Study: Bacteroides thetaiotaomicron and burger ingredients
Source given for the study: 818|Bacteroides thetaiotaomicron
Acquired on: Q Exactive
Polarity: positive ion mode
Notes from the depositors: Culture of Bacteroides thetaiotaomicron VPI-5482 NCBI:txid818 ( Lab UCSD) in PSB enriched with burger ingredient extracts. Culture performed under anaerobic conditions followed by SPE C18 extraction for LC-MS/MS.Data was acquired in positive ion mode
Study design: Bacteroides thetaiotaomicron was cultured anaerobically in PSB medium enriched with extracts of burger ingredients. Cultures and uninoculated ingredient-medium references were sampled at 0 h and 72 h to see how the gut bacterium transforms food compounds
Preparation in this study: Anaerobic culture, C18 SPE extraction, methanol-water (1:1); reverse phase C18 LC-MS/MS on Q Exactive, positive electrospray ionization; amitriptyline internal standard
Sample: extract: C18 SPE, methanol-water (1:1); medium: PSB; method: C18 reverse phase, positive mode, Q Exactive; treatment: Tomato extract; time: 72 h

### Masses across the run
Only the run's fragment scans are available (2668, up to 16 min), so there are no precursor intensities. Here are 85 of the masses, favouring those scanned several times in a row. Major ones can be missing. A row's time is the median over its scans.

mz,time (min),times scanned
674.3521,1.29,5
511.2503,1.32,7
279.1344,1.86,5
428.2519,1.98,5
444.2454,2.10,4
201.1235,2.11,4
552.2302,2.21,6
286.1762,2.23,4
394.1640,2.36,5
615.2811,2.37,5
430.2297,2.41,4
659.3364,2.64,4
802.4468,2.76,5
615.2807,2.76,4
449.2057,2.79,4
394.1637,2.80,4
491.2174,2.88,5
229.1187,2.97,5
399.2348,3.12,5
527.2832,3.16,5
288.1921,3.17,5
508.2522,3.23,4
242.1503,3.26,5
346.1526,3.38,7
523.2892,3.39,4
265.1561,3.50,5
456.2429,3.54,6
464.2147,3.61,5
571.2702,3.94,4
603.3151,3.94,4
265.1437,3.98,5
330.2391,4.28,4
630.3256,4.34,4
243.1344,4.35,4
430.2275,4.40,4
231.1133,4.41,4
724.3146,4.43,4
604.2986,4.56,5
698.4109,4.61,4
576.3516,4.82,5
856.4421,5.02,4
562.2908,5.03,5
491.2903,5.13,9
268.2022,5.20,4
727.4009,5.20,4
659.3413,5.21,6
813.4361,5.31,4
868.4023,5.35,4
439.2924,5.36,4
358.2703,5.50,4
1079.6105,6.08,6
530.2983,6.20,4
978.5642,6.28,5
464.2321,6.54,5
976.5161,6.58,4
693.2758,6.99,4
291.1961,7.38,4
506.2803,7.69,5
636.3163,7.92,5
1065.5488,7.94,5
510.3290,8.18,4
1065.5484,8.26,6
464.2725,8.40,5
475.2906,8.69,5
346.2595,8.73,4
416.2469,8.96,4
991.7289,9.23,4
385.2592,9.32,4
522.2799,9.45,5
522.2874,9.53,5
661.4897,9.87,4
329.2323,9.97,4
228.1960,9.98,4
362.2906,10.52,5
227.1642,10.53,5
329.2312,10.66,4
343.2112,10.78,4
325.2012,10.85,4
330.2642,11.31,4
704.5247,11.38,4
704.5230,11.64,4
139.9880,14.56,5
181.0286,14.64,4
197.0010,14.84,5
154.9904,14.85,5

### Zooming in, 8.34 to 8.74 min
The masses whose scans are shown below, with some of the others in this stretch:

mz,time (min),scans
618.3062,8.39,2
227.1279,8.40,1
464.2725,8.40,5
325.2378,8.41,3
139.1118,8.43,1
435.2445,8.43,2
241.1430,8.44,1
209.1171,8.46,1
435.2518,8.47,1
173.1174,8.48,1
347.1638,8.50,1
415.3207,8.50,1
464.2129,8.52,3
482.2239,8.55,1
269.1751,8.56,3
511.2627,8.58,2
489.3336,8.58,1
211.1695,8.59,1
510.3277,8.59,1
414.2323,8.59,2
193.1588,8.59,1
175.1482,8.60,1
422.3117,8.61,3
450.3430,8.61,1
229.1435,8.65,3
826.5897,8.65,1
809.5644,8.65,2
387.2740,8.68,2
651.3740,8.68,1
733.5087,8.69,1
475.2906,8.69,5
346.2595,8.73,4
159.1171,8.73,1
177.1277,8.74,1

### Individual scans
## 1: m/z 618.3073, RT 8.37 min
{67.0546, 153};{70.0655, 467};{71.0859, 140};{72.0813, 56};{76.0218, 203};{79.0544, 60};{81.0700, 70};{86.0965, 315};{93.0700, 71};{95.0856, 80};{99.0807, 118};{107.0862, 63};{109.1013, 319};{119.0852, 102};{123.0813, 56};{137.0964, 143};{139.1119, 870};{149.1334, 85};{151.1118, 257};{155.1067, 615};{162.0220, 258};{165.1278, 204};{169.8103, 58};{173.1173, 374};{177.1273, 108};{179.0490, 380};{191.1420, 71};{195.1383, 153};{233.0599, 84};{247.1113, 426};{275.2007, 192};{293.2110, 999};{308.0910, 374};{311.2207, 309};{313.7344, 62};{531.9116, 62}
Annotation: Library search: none. No formula scored well. Fragments with one fitting formula: 173.1173 C9H17O3+, 165.1278 C11H17O+, 155.1067 C9H15O2+, 151.1118 C10H15O+, 139.1119 C9H15O+, 137.0964 C9H13O+, 119.0852 C9H11+, 109.1013 C8H13+, 107.0862 C8H11+, 99.0807 C6H11O+, 95.0856 C7H11+, 93.0700 C7H9+, 86.0965 C5H12N+, 81.0700 C6H9+, 79.0544 C6H7+, 72.0813 C4H10N+, 71.0859 C5H11+, 70.0655 C4H8N+, 67.0546 C5H7+.

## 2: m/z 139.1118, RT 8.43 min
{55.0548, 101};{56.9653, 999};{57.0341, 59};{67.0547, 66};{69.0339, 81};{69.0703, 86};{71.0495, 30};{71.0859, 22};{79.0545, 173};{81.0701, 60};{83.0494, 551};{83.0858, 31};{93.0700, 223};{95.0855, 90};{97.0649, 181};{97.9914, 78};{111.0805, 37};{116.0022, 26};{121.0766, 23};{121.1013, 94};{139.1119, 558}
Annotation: The ion is C9H15O+.
Peak assignments:
139.1119 = C9H15O+ (precursor)
121.1013 = C9H13+ loss of H2O
97.0649 = C6H9O+ loss of C3H6
95.0855 = C7H11+ loss of C2H4O
93.0700 = C7H9+ loss of C2H6O
83.0494 = C5H7O+ loss of C4H8
81.0701 = C6H9+ loss of C3H6O
79.0545 = C6H7+ loss of C3H8O
69.0703 = C5H9+ loss of C4H6O
69.0339 = C4H5O+ loss of C5H10
67.0547 = C5H7+ loss of C4H8O
57.0341 = C3H5O+ loss of C6H10
55.0548 = C4H7+ loss of C5H8O

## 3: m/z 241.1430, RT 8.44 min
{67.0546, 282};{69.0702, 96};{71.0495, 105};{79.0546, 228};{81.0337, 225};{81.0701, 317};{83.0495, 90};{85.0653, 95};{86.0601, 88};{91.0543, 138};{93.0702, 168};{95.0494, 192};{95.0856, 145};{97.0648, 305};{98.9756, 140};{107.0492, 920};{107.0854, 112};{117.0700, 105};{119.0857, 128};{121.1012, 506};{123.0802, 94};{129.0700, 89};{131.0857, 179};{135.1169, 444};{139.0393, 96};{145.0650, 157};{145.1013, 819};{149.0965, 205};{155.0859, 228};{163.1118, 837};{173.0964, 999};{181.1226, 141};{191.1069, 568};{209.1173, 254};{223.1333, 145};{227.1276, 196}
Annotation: C13H21O4+; most likely C13H20O4 as [M+H]+. No structure assigned.
Peak assignments:
227.1276 = C12H19O4+ loss of CH2
223.1333 = C13H19O3+ loss of H2O
209.1173 = C12H17O3+ loss of CH4O
191.1069 = C12H15O2+
181.1226 = C11H17O2+ loss of C2H4O2
173.0964 = C12H13O+
163.1118 = C11H15O+ loss of C2H6O3
155.0859 = C12H11+
149.0965 = C10H13O+ loss of C3H8O3
145.1013 = C11H13+
145.0650 = C10H9O+
139.0393 = C7H7O3+
135.1169 = C10H15+
131.0857 = C10H11+
129.0700 = C10H9+
123.0802 = C8H11O+
121.1012 = C9H13+
119.0857 = C9H11+
117.0700 = C9H9+
107.0854 = C8H11+
107.0492 = C7H7O+
97.0648 = C6H9O+
95.0856 = C7H11+
95.0494 = C6H7O+
93.0702 = C7H9+
91.0543 = C7H7+
85.0653 = C5H9O+
83.0495 = C5H7O+
81.0701 = C6H9+
81.0337 = C5H5O+
79.0546 = C6H7+
71.0495 = C4H7O+
69.0702 = C5H9+
67.0546 = C5H7+
Chance of each structure for C13H20O4 [M+H]+:
methyl 7-(3-hydroxy-5-oxocyclopenten-1-yl)heptanoate, COC(=O)CCCCCCC1=CC(O)CC1=O, p=0.19
methyl 7-(3-oxo-6-oxabicyclo[3.1.0]hexan-2-yl)heptanoate, COC(=O)CCCCCCC1C(=O)CC2OC21, p=0.03
not listed, p=0.78

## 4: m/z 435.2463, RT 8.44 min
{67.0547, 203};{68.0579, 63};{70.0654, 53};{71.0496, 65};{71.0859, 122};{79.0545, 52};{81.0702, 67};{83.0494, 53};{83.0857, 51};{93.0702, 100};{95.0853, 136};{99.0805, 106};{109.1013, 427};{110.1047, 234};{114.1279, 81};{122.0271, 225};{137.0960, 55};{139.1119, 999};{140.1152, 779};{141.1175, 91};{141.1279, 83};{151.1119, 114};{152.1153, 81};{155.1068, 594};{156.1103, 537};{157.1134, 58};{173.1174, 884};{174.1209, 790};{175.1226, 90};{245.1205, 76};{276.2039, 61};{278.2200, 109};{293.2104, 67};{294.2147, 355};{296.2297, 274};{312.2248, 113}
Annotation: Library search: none. No formula scored well. Fragments with one fitting formula: 173.1174 C9H17O3+, 155.1068 C9H15O2+, 151.1119 C10H15O+, 141.1279 C9H17O+, 139.1119 C9H15O+, 137.0960 C9H13O+, 114.1279 C7H16N+, 109.1013 C8H13+, 99.0805 C6H11O+, 95.0853 C7H11+, 93.0702 C7H9+, 83.0857 C6H11+, 83.0494 C5H7O+, 81.0702 C6H9+, 79.0545 C6H7+, 71.0859 C5H11+, 71.0496 C4H7O+, 70.0654 C4H8N+, 67.0547 C5H7+.

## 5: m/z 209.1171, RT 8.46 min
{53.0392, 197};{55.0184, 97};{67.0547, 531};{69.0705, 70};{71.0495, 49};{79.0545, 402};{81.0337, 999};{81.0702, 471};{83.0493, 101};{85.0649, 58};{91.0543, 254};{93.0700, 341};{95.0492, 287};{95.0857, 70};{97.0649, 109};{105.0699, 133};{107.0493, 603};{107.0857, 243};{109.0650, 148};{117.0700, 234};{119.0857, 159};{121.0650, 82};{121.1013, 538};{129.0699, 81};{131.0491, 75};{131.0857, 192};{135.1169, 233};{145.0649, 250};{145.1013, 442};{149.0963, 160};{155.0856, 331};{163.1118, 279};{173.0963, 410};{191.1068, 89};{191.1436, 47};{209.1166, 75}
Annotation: The ion is C12H17O3+.
Peak assignments:
209.1166 = C12H17O3+ (precursor)
191.1068 = C12H15O2+ loss of H2O
173.0963 = C12H13O+ loss of 2 H2O
163.1118 = C11H15O+ loss of CH2O2
155.0856 = C12H11+ loss of 3 H2O
149.0963 = C10H13O+ loss of C2H4O2
145.1013 = C11H13+ loss of CH2O2 + H2O
145.0649 = C10H9O+
135.1169 = C10H15+ loss of C2H2O3
131.0857 = C10H11+ loss of C2H6O3
131.0491 = C9H7O+
129.0699 = C10H9+
121.1013 = C9H13+ loss of C3H4O3
121.0650 = C8H9O+ loss of C4H8O2
119.0857 = C9H11+ loss of C3H6O3
117.0700 = C9H9+ loss of C3H8O3
109.0650 = C7H9O+
107.0857 = C8H11+
107.0493 = C7H7O+
105.0699 = C8H9+
97.0649 = C6H9O+
95.0857 = C7H11+
95.0492 = C6H7O+
93.0700 = C7H9+
91.0543 = C7H7+
85.0649 = C5H9O+
83.0493 = C5H7O+
81.0702 = C6H9+
81.0337 = C5H5O+
79.0545 = C6H7+
71.0495 = C4H7O+
69.0705 = C5H9+
67.0547 = C5H7+
55.0184 = C3H3O+
53.0392 = C4H5+

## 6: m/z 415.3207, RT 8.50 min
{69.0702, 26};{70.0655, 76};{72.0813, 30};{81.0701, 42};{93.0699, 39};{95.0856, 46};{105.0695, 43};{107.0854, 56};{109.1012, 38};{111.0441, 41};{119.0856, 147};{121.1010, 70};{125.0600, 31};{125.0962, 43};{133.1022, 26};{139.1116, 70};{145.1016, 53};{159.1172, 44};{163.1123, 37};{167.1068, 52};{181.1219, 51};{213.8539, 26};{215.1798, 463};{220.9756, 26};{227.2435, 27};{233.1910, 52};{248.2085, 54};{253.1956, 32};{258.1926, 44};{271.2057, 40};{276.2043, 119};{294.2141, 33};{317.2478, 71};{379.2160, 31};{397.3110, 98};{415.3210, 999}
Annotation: Formula only (level 4): ion C27H43O3+; adduct uncertain.
Peak assignments:
415.3210 = C27H43O3+ (precursor)
397.3110 = C27H41O2+ loss of H2O
317.2478 = C21H33O2+ loss of C6H10O
271.2057 = C19H27O+
253.1956 = C19H25+
233.1910 = C16H25O+
215.1798 = C16H23+
181.1219 = C11H17O2+
167.1068 = C10H15O2+
163.1123 = C11H15O+
159.1172 = C12H15+
145.1016 = C11H13+
139.1116 = C9H15O+
133.1022 = C10H13+
125.0962 = C8H13O+
125.0600 = C7H9O2+
121.1010 = C9H13+
119.0856 = C9H11+
111.0441 = C6H7O2+
109.1012 = C8H13+
107.0854 = C8H11+
105.0695 = C8H9+
95.0856 = C7H11+
93.0699 = C7H9+
81.0701 = C6H9+
69.0702 = C5H9+

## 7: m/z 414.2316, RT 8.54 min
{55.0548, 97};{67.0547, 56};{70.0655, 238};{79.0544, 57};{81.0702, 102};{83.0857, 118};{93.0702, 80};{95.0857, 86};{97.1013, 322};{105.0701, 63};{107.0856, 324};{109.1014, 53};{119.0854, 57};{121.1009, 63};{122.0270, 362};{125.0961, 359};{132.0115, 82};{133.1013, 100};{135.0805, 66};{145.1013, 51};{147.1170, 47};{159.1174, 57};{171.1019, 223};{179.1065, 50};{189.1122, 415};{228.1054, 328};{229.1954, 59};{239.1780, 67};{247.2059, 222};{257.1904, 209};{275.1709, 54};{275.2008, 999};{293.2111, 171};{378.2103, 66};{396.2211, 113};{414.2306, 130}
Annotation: C21H36NO5S+; most likely C21H35NO5S as [M+H]+. No structure assigned.
Peak assignments:
414.2306 = C21H36NO5S+ (precursor)
396.2211 = C21H34NO4S+ loss of H2O
378.2103 = C21H32NO3S+ loss of 2 H2O
293.2111 = C18H29O3+
275.2008 = C18H27O2+
257.1904 = C18H25O+
247.2059 = C17H27O+
229.1954 = C17H25+
228.1054 = C11H18NO2S+
189.1122 = C9H17O4+
179.1065 = C11H15O2+
171.1019 = C9H15O3+
159.1174 = C12H15+
147.1170 = C11H15+
145.1013 = C11H13+
135.0805 = C9H11O+
133.1013 = C10H13+
132.0115 = C4H6NO2S+
125.0961 = C8H13O+
122.0270 = C3H8NO2S+
121.1009 = C9H13+
119.0854 = C9H11+
109.1014 = C8H13+
107.0856 = C8H11+
105.0701 = C8H9+
97.1013 = C7H13+
95.0857 = C7H11+
93.0702 = C7H9+
83.0857 = C6H11+
81.0702 = C6H9+
79.0544 = C6H7+
70.0655 = C4H8N+
67.0547 = C5H7+
55.0548 = C4H7+

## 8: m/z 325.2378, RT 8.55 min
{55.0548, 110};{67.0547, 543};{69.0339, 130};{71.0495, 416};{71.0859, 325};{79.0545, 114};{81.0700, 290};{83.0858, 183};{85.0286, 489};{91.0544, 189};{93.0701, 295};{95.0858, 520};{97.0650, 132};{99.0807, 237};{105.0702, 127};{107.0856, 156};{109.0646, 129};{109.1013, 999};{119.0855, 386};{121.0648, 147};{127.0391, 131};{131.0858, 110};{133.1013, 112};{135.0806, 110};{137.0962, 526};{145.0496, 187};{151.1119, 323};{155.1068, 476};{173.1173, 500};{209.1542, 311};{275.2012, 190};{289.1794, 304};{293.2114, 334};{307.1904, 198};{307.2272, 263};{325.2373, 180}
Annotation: The ion is best explained as C19H33O4+.
Peak assignments:
325.2373 = C19H33O4+ (precursor)
307.2272 = C19H31O3+ loss of H2O
293.2114 = C18H29O3+ loss of CH4O
275.2012 = C18H27O2+
209.1542 = C13H21O2+
173.1173 = C9H17O3+
155.1068 = C9H15O2+
151.1119 = C10H15O+
145.0496 = C6H9O4+
137.0962 = C9H13O+
135.0806 = C9H11O+
133.1013 = C10H13+
131.0858 = C10H11+
127.0391 = C6H7O3+
121.0648 = C8H9O+
119.0855 = C9H11+
109.1013 = C8H13+
109.0646 = C7H9O+
107.0856 = C8H11+
105.0702 = C8H9+
99.0807 = C6H11O+
97.0650 = C6H9O+
95.0858 = C7H11+
93.0701 = C7H9+
91.0544 = C7H7+
85.0286 = C4H5O2+
83.0858 = C6H11+
81.0700 = C6H9+
79.0545 = C6H7+
71.0859 = C5H11+
71.0495 = C4H7O+
69.0339 = C4H5O+
67.0547 = C5H7+
55.0548 = C4H7+

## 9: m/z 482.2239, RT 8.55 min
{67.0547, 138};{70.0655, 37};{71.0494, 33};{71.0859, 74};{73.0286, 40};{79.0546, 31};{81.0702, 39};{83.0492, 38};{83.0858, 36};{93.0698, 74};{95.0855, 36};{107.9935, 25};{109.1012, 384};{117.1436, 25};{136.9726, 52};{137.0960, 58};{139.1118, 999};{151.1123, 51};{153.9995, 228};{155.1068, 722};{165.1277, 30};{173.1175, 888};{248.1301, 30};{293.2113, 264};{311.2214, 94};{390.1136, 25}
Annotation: Level 4: C20H32O12 | [M+NH4]+.
Peak assignments:
311.2214 = C18H31O4+
293.2113 = C18H29O3+
173.1175 = C9H17O3+
155.1068 = C9H15O2+
151.1123 = C10H15O+
139.1118 = C9H15O+
137.0960 = C9H13O+
109.1012 = C8H13+
93.0698 = C7H9+
71.0859 = C5H11+
67.0547 = C5H7+

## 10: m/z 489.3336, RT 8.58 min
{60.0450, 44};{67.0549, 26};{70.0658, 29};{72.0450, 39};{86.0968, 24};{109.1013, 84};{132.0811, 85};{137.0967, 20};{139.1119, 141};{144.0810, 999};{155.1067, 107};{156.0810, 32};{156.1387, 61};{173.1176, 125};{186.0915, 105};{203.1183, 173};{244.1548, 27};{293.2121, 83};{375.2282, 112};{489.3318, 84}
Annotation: C28H45N2O5+; most likely C28H44N2O5 as [M+H]+. No structure assigned.
Peak assignments:
489.3318 = C28H45N2O5+ (precursor)
375.2282 = C21H31N2O4+
293.2121 = C18H29O3+
203.1183 = C12H15N2O+
186.0915 = C12H12NO+
173.1176 = C9H17O3+
156.1387 = C9H18NO+
155.1067 = C9H15O2+
144.0810 = C10H10N+
139.1119 = C9H15O+
132.0811 = C9H10N+
109.1013 = C8H13+
60.0450 = C2H6NO+

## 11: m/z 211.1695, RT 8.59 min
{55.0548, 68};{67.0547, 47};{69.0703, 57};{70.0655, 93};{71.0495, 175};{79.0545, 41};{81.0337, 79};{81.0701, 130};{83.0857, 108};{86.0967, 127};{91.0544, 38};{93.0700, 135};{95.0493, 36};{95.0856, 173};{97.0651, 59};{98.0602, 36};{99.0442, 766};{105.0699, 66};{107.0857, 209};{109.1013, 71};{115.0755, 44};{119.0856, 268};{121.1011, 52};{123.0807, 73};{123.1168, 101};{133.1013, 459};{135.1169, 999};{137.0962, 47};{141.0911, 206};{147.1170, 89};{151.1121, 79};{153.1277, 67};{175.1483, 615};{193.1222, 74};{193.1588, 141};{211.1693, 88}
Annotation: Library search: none. No formula scored well. Precursor loses H2O to 193.1588, 2 H2O to 175.1483. Fragments with one fitting formula: 153.1277 C10H17O+, 151.1121 C10H15O+, 141.0911 C8H13O2+, 135.1169 C10H15+, 123.1168 C9H15+, 123.0807 C8H11O+, 121.1011 C9H13+, 109.1013 C8H13+, 107.0857 C8H11+, 99.0442 C5H7O2+, 97.0651 C6H9O+, 95.0856 C7H11+, 93.0700 C7H9+, 83.0857 C6H11+, 81.0701 C6H9+, 81.0337 C5H5O+, 71.0495 C4H7O+, 69.0703 C5H9+, 55.0548 C4H7+.

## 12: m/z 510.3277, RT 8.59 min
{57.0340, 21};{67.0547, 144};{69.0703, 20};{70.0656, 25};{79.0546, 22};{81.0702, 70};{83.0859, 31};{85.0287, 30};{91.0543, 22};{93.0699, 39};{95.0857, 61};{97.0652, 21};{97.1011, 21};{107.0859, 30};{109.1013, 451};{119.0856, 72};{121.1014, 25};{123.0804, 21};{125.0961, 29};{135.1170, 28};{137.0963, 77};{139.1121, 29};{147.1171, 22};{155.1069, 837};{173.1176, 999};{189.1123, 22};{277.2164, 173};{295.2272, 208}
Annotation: C24H48NO10+; most likely C24H44O10 as [M+NH4]+. No structure assigned.
Peak assignments:
277.2164 = C18H29O2+
173.1176 = C9H17O3+
155.1069 = C9H15O2+
137.0963 = C9H13O+
119.0856 = C9H11+
109.1013 = C8H13+
95.0857 = C7H11+
81.0702 = C6H9+
67.0547 = C5H7+

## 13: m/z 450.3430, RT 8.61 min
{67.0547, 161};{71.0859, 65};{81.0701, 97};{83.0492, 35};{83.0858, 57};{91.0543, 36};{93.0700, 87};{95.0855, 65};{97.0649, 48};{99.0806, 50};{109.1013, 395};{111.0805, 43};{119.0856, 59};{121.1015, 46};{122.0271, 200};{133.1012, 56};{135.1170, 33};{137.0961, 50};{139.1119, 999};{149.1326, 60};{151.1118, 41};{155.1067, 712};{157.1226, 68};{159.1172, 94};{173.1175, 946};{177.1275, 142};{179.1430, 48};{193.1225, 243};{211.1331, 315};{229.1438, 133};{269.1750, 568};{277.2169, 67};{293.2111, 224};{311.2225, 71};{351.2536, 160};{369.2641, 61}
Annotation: Ion formula probably C23H48NO7+.
Peak assignments:
369.2641 = C21H37O5+
351.2536 = C21H35O4+
229.1438 = C12H21O4+
211.1331 = C12H19O3+
193.1225 = C12H17O2+
179.1430 = C12H19O+
177.1275 = C12H17O+
173.1175 = C9H17O3+
159.1172 = C12H15+
157.1226 = C9H17O2+
155.1067 = C9H15O2+
151.1118 = C10H15O+
149.1326 = C11H17+
139.1119 = C9H15O+
137.0961 = C9H13O+
133.1012 = C10H13+
121.1015 = C9H13+
119.0856 = C9H11+
111.0805 = C7H11O+
109.1013 = C8H13+
99.0806 = C6H11O+
97.0649 = C6H9O+
95.0855 = C7H11+
93.0700 = C7H9+
83.0858 = C6H11+
81.0701 = C6H9+
71.0859 = C5H11+
67.0547 = C5H7+

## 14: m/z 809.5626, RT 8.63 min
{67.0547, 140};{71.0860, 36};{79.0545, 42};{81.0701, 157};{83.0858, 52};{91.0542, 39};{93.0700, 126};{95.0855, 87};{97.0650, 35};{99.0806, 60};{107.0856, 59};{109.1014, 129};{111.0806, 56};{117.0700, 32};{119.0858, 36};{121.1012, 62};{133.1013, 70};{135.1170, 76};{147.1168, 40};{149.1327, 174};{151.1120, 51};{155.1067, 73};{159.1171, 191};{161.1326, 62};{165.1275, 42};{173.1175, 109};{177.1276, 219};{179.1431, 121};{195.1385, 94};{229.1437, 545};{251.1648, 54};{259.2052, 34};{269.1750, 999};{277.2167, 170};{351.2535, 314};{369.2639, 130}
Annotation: Ion formula probably C42H81O14+. This ion alone may not settle the call.
Peak assignments:
369.2639 = C21H37O5+
351.2535 = C21H35O4+
277.2167 = C18H29O2+
269.1750 = C15H25O4+
251.1648 = C15H23O3+
229.1437 = C12H21O4+
195.1385 = C12H19O2+
179.1431 = C12H19O+
177.1276 = C12H17O+
173.1175 = C9H17O3+
165.1275 = C11H17O+
161.1326 = C12H17+
159.1171 = C12H15+
155.1067 = C9H15O2+
151.1120 = C10H15O+
149.1327 = C11H17+
135.1170 = C10H15+
133.1013 = C10H13+
121.1012 = C9H13+
111.0806 = C7H11O+
109.1014 = C8H13+
107.0856 = C8H11+
99.0806 = C6H11O+
95.0855 = C7H11+
93.0700 = C7H9+
83.0858 = C6H11+
81.0701 = C6H9+
79.0545 = C6H7+
67.0547 = C5H7+

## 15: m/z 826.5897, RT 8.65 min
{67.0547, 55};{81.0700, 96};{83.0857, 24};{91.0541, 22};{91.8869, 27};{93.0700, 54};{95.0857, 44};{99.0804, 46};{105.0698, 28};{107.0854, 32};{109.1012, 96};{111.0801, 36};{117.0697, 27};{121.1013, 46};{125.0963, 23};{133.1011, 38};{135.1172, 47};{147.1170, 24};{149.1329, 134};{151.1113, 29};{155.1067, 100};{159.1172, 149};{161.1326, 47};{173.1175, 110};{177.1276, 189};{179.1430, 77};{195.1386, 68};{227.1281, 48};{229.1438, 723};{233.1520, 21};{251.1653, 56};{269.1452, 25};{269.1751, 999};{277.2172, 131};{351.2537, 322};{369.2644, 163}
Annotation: Ion formula probably C42H84NO14+. This ion alone may not settle the call.
Peak assignments:
369.2644 = C21H37O5+
351.2537 = C21H35O4+
277.2172 = C18H29O2+
269.1751 = C15H25O4+
251.1653 = C15H23O3+
229.1438 = C12H21O4+
227.1281 = C12H19O4+
195.1386 = C12H19O2+
179.1430 = C12H19O+
177.1276 = C12H17O+
173.1175 = C9H17O3+
161.1326 = C12H17+
159.1172 = C12H15+
155.1067 = C9H15O2+
149.1329 = C11H17+
135.1172 = C10H15+
121.1013 = C9H13+
109.1012 = C8H13+
99.0804 = C6H11O+
95.0857 = C7H11+
93.0700 = C7H9+
81.0700 = C6H9+
67.0547 = C5H7+

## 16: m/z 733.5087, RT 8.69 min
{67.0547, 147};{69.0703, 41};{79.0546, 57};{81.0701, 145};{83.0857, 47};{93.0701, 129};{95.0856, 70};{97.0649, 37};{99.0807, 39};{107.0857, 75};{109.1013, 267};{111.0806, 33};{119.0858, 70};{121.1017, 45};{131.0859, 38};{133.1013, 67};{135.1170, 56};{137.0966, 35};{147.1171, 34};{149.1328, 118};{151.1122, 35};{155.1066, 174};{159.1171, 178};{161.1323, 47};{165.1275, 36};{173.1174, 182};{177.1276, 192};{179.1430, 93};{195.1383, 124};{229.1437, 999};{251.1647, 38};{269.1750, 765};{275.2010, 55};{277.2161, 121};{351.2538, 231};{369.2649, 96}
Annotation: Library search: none. Candidate ion formulas, none certain: C39H73O12+, score 0.30. Fragments with one fitting formula: 173.1174 C9H17O3+, 159.1171 C12H15+, 155.1066 C9H15O2+, 149.1328 C11H17+, 135.1170 C10H15+, 133.1013 C10H13+, 119.0858 C9H11+, 109.1013 C8H13+, 107.0857 C8H11+, 95.0856 C7H11+, 93.0701 C7H9+, 81.0701 C6H9+, 79.0546 C6H7+, 67.0547 C5H7+.

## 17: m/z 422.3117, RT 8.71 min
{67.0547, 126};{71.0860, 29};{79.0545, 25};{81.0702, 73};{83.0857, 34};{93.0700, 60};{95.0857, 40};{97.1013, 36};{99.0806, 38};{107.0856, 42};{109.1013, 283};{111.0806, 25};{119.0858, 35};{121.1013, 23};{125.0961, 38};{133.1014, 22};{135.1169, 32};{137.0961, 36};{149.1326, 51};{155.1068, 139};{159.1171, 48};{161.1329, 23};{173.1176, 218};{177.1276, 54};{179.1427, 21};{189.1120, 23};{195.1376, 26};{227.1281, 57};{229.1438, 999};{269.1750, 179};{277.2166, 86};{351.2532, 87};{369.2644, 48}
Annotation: Likely the lipid MG 18:1;O3 (C21H40O7, [M+NH4]+).
Peak assignments:
369.2644 = C21H37O5+ loss of 2 H2O + NH3
351.2532 = C21H35O4+
277.2166 = C18H29O2+
229.1438 = C12H21O4+
227.1281 = C12H19O4+
177.1276 = C12H17O+
173.1176 = C9H17O3+
159.1171 = C12H15+
155.1068 = C9H15O2+
149.1326 = C11H17+
109.1013 = C8H13+
107.0856 = C8H11+
95.0857 = C7H11+
93.0700 = C7H9+
81.0702 = C6H9+
67.0547 = C5H7+

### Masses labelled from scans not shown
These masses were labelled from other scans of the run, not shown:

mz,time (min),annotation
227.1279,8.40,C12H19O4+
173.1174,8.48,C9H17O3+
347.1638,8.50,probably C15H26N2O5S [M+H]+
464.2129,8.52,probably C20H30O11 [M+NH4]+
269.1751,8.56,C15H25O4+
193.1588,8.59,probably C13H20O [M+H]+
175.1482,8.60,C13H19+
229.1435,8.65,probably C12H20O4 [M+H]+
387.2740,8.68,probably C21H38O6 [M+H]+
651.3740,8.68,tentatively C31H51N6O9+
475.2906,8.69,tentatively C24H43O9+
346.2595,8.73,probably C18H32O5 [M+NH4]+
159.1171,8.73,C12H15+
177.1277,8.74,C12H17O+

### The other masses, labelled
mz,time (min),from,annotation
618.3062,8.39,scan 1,unknown
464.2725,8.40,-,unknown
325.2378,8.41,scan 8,C19H33O4+
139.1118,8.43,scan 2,C9H15O+
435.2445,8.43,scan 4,unknown
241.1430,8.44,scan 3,probably C13H20O4 [M+H]+
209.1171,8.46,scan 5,C12H17O3+
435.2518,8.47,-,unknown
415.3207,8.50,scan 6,C27H43O3+
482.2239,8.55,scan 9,probably C20H32O12 [M+NH4]+
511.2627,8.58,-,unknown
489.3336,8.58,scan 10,probably C28H44N2O5 [M+H]+
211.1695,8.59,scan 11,unknown
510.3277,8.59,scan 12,probably C24H44O10 [M+NH4]+
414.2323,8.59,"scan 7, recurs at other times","probably C21H35NO5S [M+H]+ (perhaps background, or a peak's tail)"
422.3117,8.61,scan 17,"likely MG 18:1;O3, C21H40O7 [M+NH4]+"
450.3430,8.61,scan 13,tentatively C23H48NO7+
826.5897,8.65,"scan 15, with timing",probably [2M+NH4]+ of the molecule that gives 422.3117 (likely MG 18:1;O3)
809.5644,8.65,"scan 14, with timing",probably [2M+H]+ of the molecule that gives 422.3117 (likely MG 18:1;O3)
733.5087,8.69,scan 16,unknown

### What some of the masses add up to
- At 8.61 min, 3 masses probably come from one molecule, likely MG 18:1;O3 (C21H40O7): 422.3117 [M+NH4]+, 809.5644 [2M+H]+ and 826.5897 [2M+NH4]+.